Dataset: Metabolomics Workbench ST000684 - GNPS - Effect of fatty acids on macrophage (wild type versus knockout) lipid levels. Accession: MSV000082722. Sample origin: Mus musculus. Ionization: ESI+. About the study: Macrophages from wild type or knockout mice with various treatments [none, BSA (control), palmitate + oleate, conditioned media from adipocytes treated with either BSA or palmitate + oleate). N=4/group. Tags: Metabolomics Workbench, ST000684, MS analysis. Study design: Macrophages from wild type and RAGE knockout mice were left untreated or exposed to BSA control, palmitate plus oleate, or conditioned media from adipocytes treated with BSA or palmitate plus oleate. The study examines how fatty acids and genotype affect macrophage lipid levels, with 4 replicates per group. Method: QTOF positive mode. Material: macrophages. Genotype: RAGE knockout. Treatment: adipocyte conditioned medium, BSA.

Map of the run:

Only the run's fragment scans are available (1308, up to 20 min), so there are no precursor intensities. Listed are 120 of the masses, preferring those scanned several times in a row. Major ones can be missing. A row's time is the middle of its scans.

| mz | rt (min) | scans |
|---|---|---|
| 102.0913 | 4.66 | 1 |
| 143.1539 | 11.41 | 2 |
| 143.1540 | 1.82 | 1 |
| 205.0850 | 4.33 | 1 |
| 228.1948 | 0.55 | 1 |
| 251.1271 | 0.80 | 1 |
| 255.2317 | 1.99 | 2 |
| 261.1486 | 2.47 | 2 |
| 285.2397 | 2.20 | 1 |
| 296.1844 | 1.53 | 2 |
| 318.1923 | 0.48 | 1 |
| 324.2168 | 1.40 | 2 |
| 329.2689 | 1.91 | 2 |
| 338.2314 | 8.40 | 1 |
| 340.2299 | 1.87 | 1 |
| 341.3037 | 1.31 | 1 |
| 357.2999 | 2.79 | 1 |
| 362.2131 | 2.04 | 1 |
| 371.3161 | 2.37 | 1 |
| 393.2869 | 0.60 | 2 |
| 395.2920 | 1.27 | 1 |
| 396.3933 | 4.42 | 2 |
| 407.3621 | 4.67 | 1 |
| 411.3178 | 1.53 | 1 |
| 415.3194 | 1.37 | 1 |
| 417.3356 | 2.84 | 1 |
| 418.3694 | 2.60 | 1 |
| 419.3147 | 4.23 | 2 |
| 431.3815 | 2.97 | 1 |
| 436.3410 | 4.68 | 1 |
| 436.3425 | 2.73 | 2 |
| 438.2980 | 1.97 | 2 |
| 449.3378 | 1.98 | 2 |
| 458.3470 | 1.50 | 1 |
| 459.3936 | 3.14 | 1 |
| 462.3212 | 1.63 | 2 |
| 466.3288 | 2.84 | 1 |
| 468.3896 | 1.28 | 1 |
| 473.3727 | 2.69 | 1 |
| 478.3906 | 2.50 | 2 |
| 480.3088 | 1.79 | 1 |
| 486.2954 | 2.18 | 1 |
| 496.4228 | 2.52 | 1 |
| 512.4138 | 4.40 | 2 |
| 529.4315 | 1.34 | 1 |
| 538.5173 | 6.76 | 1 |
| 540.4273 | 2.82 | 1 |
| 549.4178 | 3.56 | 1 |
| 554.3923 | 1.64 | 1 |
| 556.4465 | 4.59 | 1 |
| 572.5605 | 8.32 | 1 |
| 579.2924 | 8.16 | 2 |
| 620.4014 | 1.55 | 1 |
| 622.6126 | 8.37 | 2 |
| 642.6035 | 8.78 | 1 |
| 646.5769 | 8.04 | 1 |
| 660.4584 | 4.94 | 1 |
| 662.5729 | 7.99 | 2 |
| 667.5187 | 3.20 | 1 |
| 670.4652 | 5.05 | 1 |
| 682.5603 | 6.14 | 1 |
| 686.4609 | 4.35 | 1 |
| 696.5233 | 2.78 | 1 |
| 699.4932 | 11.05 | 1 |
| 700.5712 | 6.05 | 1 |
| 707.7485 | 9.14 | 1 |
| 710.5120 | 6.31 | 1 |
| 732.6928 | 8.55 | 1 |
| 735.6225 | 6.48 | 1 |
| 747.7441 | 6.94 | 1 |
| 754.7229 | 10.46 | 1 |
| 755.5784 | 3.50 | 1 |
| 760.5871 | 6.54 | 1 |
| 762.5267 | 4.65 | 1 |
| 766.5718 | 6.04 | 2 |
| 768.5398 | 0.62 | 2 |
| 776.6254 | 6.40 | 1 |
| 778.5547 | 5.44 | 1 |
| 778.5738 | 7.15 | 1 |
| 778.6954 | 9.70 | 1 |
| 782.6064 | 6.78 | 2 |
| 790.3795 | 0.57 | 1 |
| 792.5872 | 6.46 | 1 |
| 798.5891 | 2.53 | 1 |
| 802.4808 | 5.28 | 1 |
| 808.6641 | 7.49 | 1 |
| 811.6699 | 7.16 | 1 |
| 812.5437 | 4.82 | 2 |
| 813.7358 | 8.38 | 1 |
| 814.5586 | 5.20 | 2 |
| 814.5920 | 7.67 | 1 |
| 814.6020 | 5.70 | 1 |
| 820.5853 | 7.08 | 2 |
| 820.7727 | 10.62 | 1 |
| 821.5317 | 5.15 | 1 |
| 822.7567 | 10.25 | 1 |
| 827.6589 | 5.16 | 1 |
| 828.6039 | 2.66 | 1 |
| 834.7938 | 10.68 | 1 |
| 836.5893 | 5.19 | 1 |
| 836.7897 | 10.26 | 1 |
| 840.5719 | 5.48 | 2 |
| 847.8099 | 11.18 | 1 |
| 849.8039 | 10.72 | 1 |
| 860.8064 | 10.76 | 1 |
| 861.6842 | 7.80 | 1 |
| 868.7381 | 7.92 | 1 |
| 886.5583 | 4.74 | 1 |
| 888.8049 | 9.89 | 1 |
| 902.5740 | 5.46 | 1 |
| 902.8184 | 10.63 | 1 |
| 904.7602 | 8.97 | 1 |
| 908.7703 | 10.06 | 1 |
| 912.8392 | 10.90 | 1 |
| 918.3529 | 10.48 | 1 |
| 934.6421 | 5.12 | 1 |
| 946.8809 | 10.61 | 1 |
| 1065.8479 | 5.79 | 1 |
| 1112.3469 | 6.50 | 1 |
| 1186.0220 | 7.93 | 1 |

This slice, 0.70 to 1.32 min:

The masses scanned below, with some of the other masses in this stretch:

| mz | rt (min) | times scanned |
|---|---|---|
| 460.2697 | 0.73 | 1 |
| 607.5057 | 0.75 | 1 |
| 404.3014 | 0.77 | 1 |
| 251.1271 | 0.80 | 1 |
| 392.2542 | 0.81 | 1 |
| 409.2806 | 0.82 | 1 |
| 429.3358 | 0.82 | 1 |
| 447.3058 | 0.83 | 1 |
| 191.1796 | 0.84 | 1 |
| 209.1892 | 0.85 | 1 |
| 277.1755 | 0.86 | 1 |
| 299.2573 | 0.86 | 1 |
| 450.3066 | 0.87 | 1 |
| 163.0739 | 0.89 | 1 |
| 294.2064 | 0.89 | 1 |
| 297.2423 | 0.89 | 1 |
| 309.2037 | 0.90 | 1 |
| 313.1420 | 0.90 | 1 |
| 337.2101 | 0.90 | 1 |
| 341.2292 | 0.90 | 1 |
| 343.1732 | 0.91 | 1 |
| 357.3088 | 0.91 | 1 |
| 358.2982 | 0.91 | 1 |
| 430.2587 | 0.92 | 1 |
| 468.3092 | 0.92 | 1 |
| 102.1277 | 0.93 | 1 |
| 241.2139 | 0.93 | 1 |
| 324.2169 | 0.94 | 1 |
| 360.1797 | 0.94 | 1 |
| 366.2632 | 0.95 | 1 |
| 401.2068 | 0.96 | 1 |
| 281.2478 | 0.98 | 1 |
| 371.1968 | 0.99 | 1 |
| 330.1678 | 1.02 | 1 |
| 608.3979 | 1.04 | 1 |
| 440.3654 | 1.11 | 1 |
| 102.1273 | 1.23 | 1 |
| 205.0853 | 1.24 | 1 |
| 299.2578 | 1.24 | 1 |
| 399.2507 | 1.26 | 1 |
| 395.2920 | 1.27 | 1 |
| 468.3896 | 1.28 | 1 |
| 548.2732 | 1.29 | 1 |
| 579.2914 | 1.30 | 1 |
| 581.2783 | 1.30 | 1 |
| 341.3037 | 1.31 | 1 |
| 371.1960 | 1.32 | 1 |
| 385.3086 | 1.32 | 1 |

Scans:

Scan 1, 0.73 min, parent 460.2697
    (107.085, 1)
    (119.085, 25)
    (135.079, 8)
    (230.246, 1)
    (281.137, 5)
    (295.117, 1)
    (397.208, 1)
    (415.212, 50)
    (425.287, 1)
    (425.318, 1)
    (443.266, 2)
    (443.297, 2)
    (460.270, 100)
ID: Ion formula probably C26H38NO6+.
Peaks: 460.270 precursor; 415.212 C24H31O6+ (loss of C2H7N); 281.137 C15H21O5+; 135.079 C9H11O+; 119.085 C9H11+

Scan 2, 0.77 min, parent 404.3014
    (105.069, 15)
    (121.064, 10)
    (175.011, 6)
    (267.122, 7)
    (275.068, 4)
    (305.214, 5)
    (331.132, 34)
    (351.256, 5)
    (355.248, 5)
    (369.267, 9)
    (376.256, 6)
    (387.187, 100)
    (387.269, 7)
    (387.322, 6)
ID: Ion formula probably C21H42NO6+. This spectrum alone may not be enough to confirm it. Some main peaks are unassigned, so the spectrum may be mixed.

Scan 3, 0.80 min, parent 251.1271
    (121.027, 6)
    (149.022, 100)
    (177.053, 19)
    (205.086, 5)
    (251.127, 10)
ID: Ion C14H19O4+, likely [M+H]+ of C14H18O4; structure open. Class: Benzene and substituted derivatives.
Peaks: 251.127 precursor; 205.086 C12H13O3+ (loss of C2H6O); 149.022 C8H5O3+
Structure candidates for C14H18O4 [M+H]+, most likely first: 29% 2-O-butyl 1-O-ethyl benzene-1,2-dicarboxylate, CCCCOC(=O)c1ccccc1C(=O)OCC; 71% none of these

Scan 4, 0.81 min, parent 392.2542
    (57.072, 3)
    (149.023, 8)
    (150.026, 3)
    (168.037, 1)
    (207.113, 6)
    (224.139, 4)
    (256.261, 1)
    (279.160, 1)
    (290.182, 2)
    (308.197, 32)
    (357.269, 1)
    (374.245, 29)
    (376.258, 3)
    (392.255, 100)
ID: Ion formula C21H34N3O4+; adduct and structure open. Class: Benzene and substituted derivatives.
Peaks: 392.255 precursor; 374.245 C21H32N3O3+ (loss of H2O); 308.197 C16H26N3O3+ (loss of C5H8O); 224.139 C11H18N3O2+; 207.113 C11H15N2O2+; 149.023 C8H5O3+

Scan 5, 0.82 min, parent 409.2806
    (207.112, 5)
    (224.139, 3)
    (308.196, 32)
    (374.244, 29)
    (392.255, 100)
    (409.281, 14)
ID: Ion formula probably C21H37N4O4+.
Peaks: 409.281 precursor; 392.255 C21H34N3O4+ (loss of NH3); 374.244 C21H32N3O3+ (loss of H2O + NH3); 308.196 C16H26N3O3+; 207.112 C11H15N2O2+

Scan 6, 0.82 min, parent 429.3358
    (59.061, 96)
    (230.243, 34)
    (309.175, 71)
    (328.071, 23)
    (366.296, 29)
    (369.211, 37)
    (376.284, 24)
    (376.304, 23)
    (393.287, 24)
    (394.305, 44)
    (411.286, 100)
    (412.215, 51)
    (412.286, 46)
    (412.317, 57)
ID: Fragments with one fitting formula: 59.061 C2H7N2+.

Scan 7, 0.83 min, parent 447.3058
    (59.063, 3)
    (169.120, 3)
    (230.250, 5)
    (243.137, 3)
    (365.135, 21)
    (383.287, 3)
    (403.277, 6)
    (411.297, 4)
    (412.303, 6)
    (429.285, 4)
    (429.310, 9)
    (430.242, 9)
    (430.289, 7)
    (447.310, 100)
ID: Unknown.

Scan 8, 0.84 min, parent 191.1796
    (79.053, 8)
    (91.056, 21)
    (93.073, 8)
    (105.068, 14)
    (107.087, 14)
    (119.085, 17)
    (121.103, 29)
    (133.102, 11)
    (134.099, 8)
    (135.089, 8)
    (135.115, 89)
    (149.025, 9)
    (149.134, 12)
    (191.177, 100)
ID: Fragments with one fitting formula: 133.102 C10H13+, 119.085 C9H11+.

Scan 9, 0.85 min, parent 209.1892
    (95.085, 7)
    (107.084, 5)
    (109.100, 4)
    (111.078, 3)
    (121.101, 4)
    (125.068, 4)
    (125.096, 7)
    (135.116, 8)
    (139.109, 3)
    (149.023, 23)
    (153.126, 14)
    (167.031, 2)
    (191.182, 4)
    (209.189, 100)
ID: Ion formula C14H25O+; adduct and structure open. This ion alone may not settle the call.

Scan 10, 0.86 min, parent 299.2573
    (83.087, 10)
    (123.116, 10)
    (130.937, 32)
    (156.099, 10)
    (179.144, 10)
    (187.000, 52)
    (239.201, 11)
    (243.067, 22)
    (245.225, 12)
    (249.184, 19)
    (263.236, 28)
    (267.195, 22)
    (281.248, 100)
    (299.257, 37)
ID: Ion formula C18H35O3+; adduct and structure open.

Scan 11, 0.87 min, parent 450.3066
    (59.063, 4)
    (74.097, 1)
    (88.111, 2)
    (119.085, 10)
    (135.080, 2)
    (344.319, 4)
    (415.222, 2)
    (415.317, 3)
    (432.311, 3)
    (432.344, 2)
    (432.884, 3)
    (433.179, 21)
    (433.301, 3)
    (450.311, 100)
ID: Fragments with one fitting formula: 119.085 C9H11+, 88.111 C5H14N+.

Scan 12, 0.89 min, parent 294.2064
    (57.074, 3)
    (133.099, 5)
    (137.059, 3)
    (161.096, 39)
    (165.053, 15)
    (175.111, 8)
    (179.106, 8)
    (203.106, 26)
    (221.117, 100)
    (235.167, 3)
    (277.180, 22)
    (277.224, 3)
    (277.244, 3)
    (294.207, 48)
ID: Ion formula C17H28NO3+; adduct and structure open. Class: Benzene and substituted derivatives.
Peaks: 294.207 precursor; 277.180 C17H25O3+ (loss of NH3); 221.117 C13H17O3+ (loss of C4H11N); 179.106 C11H15O2+; 175.111 C12H15O+; 161.096 C11H13O+

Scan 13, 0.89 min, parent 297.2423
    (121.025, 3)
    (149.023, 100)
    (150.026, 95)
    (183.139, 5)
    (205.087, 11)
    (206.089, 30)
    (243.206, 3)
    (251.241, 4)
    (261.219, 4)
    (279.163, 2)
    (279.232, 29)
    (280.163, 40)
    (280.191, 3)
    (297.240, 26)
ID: Ion formula probably C18H33O3+. This spectrum alone may not be enough to confirm it. Some main peaks are unassigned, so the spectrum may be mixed.

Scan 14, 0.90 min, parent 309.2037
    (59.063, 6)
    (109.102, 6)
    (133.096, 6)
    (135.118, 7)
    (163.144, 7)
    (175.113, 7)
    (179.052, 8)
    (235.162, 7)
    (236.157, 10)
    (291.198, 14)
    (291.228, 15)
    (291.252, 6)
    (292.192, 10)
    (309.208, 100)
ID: Precursor loses C6H10O4 to 163.144. Fragments with one fitting formula: 133.096 C5H13N2O2+.

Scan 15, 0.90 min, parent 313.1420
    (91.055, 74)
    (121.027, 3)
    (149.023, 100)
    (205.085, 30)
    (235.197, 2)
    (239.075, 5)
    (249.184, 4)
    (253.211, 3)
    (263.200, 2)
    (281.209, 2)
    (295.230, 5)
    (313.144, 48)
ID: Likely Benzyl butyl phthalate, CCCCOC(=O)c1ccccc1C(=O)OCc1ccccc1 or a close isomer (C19H20O4, [M+H]+). Class: Benzene and substituted derivatives.
Peaks: 313.144 precursor; 205.085 C12H13O3+; 149.023 C8H5O3+; 91.055 C7H7+
Structure candidates for C19H20O4 [M+H]+, most likely first: 45% Benzyl butyl phthalate, CCCCOC(=O)c1ccccc1C(=O)OCc1ccccc1; 55% none of these

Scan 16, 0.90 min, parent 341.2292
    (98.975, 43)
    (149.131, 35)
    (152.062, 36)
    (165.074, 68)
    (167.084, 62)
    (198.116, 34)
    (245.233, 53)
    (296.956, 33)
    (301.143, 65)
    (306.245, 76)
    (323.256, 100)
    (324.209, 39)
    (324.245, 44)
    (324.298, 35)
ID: Unassigned.

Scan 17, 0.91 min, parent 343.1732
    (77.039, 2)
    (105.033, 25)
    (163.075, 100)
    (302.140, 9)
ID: Ranked ion formulas (unconfirmed): C21H27O2S+, score 0.29; C15H28NaO7+, score 0.09.

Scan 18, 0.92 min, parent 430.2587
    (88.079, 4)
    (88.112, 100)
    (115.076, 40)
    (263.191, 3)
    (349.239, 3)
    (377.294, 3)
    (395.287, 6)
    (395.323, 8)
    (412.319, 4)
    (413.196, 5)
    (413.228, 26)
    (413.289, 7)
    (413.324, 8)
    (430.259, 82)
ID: Fragments with one fitting formula: 115.076 C6H11O2+, 88.112 C5H14N+.

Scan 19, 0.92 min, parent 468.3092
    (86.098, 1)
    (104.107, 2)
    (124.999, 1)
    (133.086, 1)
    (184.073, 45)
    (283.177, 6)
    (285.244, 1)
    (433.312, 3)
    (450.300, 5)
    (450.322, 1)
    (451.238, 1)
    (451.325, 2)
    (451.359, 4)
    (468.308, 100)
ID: Level 3: LPC 14:0 | C22H46NO7P | [M+H]+. Branching and the place of the chain on the backbone are not determined.
Peaks: 468.308 precursor; 450.300 C22H45NO6P+ (loss of H2O); 184.073 C5H15NO4P+; 104.107 C5H14NO+

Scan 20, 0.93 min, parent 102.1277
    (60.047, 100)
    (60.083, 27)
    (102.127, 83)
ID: Ion formula probably C6H16N+. Some main peaks are unassigned, so the spectrum may be mixed.

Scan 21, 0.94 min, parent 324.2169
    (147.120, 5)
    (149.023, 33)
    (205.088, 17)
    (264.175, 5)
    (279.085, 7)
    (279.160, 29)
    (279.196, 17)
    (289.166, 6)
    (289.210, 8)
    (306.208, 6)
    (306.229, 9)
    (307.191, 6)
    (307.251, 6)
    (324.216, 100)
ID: Ion formula C18H30NO4+; adduct and structure open. Class: Benzene and substituted derivatives.
Peaks: 324.216 precursor; 307.191 C18H27O4+ (loss of NH3); 279.196 C17H27O3+ (loss of CH3NO); 279.160 C16H23O4+ (loss of C2H7N); 149.023 C8H5O3+

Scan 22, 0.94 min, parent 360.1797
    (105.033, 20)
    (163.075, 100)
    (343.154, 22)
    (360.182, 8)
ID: [M+NH4]+ of C20H22O5; a weak lead is Di(propylene glycol) dibenzoate, CC(COCC(C)OC(=O)c1ccccc1)OC(=O)c1ccccc1 or something close to it.
Peaks: 360.182 precursor; 343.154 C20H23O5+ (loss of NH3); 163.075 C10H11O2+; 105.033 C7H5O+
Structure candidates for C20H22O5 [M+NH4]+, most likely first: 40% Di(propylene glycol) dibenzoate, CC(COCC(C)OC(=O)c1ccccc1)OC(=O)c1ccccc1; 8% 3-(3-benzoyloxypropoxy)propyl benzoate, O=C(OCCCOCCCOC(=O)c1ccccc1)c1ccccc1; 4% 2-(2-benzoyloxypropoxy)propyl benzoate, CC(COC(=O)c1ccccc1)OCC(C)OC(=O)c1ccccc1; 3% 2-(1-benzoyloxypropan-2-yloxy)propyl benzoate, CC(COC(=O)c1ccccc1)OC(C)COC(=O)c1ccccc1; 45% none of these

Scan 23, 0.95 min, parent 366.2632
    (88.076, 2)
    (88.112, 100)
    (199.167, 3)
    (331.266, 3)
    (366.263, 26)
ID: Ion formula probably C21H36NO4+.
Peaks: 366.263 precursor; 88.112 C5H14N+
Structure candidates for C21H35NO4 [M+H]+, most likely first: 7% CCCCCCCCCCCCNC(Cc1ccc(O)c(O)c1)C(=O)O; 93% none of these

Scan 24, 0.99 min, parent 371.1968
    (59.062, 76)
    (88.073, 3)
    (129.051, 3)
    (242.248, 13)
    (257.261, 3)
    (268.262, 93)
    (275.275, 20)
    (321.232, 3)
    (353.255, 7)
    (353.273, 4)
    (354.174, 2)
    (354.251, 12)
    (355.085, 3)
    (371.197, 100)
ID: Ion formula C21H27N2O4+; adduct and structure open. This ion alone may not settle the call. Some main peaks are unassigned, so the spectrum may be mixed.

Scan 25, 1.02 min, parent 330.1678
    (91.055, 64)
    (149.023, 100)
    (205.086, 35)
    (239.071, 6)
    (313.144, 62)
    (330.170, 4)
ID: [M+NH4]+ of C19H20O4; a weak lead is Benzyl butyl phthalate, CCCCOC(=O)c1ccccc1C(=O)OCc1ccccc1 or something close to it. Class: Benzene and substituted derivatives.
Peaks: 330.170 precursor; 313.144 C19H21O4+ (loss of NH3); 205.086 C12H13O3+; 149.023 C8H5O3+; 91.055 C7H7+

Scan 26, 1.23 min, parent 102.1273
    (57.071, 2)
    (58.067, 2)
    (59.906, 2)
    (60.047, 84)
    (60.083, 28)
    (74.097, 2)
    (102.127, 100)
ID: Ion formula probably C6H16N+.

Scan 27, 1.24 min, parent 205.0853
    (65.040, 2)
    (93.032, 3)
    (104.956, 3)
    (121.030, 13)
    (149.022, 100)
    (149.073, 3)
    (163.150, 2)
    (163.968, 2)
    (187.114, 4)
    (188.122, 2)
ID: Ion formula probably C12H13O3+. May be an in-source fragment.

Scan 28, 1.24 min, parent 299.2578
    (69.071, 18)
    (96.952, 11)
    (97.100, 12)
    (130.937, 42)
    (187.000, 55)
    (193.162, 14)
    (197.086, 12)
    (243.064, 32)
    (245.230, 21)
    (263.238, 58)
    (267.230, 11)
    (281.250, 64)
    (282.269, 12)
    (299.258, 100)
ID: Ion formula C18H35O3+; adduct and structure open.

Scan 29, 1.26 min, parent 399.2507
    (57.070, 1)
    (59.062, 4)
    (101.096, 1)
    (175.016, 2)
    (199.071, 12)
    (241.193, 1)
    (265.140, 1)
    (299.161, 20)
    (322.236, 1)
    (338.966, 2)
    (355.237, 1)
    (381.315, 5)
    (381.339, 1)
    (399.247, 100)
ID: Fragments with one fitting formula: 101.096 C6H13O+, 57.070 C4H9+.

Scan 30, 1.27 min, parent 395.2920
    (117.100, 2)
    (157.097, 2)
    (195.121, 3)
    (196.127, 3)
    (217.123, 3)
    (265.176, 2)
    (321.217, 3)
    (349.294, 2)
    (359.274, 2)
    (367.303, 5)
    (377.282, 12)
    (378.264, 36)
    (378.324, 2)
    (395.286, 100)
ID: Precursor loses NH3 to 378.264, H2O to 377.282. Ranked ion formulas (unconfirmed): C22H39N2O4+, score 0.83. The first would be C22H38N2O4 as [M+H]+. Under C22H39N2O4+: fragments: 378.264 C22H36NO4+, 377.282 C22H37N2O3+, 321.217 C18H29N2O3+, 217.123 C14H17O2+, 157.097 C7H13N2O2+.

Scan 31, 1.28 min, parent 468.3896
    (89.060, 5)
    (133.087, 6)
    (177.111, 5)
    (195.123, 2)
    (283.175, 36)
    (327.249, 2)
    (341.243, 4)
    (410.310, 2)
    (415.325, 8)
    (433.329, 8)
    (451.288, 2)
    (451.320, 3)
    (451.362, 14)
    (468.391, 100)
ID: Ion C24H54NO7+, likely [M+NH4]+ of C24H50O7; structure open. Class: Organooxygen compounds.
Peaks: 468.391 precursor; 451.362 C24H51O7+ (loss of NH3); 410.310 C20H44NO7+ (loss of C4H10); 283.175 C12H27O7+; 195.123 C8H19O5+
Structure candidates for C24H50O7 [M+NH4]+, most likely first: 25% Hexaethylene glycol monododecyl ether, CCCCCCCCCCCCOCCOCCOCCOCCOCCOCCO; 4% CCCCCCCCCCC(C)OCCOCCOCCOCCOCCOCCO (in silico); 3% CCCCCCCC(CCCC)OCCOCCOCCOCCOCCOCCO; 68% none of these

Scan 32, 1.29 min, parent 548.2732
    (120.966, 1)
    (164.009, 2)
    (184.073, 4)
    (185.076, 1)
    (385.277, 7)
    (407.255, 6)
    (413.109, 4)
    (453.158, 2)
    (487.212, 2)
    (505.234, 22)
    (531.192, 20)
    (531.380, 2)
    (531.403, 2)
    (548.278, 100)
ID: Precursor loses C2H8NO4P to 407.255.

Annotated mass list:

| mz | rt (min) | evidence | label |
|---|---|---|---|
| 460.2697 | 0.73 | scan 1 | tentatively C26H38NO6+ |
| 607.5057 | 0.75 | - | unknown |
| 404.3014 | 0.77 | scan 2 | tentatively C21H42NO6+ (the spectrum may be mixed) |
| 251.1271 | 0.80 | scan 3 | probably C14H18O4 [M+H]+ |
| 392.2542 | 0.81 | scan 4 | C21H34N3O4+ |
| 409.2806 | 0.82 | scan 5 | tentatively C21H37N4O4+ |
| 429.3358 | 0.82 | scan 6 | unknown |
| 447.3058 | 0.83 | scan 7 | unknown |
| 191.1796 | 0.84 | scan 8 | unknown |
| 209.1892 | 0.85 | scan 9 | probably C14H25O+ |
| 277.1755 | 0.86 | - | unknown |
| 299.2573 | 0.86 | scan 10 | probably C18H35O3+ |
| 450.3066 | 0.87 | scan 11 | unknown |
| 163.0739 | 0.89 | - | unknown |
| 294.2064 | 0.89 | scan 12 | C17H28NO3+ |
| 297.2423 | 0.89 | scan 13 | tentatively C18H33O3+ (the spectrum may be mixed) |
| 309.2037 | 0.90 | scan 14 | unknown |
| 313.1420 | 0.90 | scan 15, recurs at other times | likely Benzyl butyl phthalate or an isomer, C19H20O4 [M+H]+, usually a lab contaminant (perhaps background, or a peak's tail) |
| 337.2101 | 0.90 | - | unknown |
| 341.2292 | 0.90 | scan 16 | unknown |
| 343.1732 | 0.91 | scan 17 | unknown |
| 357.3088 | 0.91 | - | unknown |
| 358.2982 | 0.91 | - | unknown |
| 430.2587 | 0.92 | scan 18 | unknown |
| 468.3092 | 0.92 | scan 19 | LPC 14:0, C22H46NO7P [M+H]+ |
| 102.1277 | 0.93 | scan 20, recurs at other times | tentatively C6H16N+ (the spectrum may be mixed) (perhaps background, or a peak's tail) |
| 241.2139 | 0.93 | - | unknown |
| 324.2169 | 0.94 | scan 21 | C18H30NO4+ |
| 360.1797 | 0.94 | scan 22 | tentatively Di(propylene glycol) dibenzoate or an isomer, C20H22O5 [M+NH4]+, usually a lab contaminant |
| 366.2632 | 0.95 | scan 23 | tentatively C21H36NO4+ |
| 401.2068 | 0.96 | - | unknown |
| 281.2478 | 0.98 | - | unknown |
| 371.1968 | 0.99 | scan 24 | probably C21H27N2O4+ (the spectrum may be mixed) |
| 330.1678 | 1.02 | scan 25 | tentatively Benzyl butyl phthalate or an isomer, C19H20O4 [M+NH4]+, usually a lab contaminant |
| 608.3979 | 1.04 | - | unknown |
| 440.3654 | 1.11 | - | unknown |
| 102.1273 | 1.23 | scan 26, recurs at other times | tentatively C6H16N+ (perhaps background, or a peak's tail) |
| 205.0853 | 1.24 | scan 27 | tentatively C12H13O3+ |
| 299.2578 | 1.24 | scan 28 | probably C18H35O3+ |
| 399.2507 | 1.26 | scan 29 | unknown |
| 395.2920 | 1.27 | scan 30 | unknown |
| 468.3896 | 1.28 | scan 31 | probably C24H50O7 [M+NH4]+, in a PEG-type series, so probably a contaminant |
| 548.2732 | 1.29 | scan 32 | unknown |
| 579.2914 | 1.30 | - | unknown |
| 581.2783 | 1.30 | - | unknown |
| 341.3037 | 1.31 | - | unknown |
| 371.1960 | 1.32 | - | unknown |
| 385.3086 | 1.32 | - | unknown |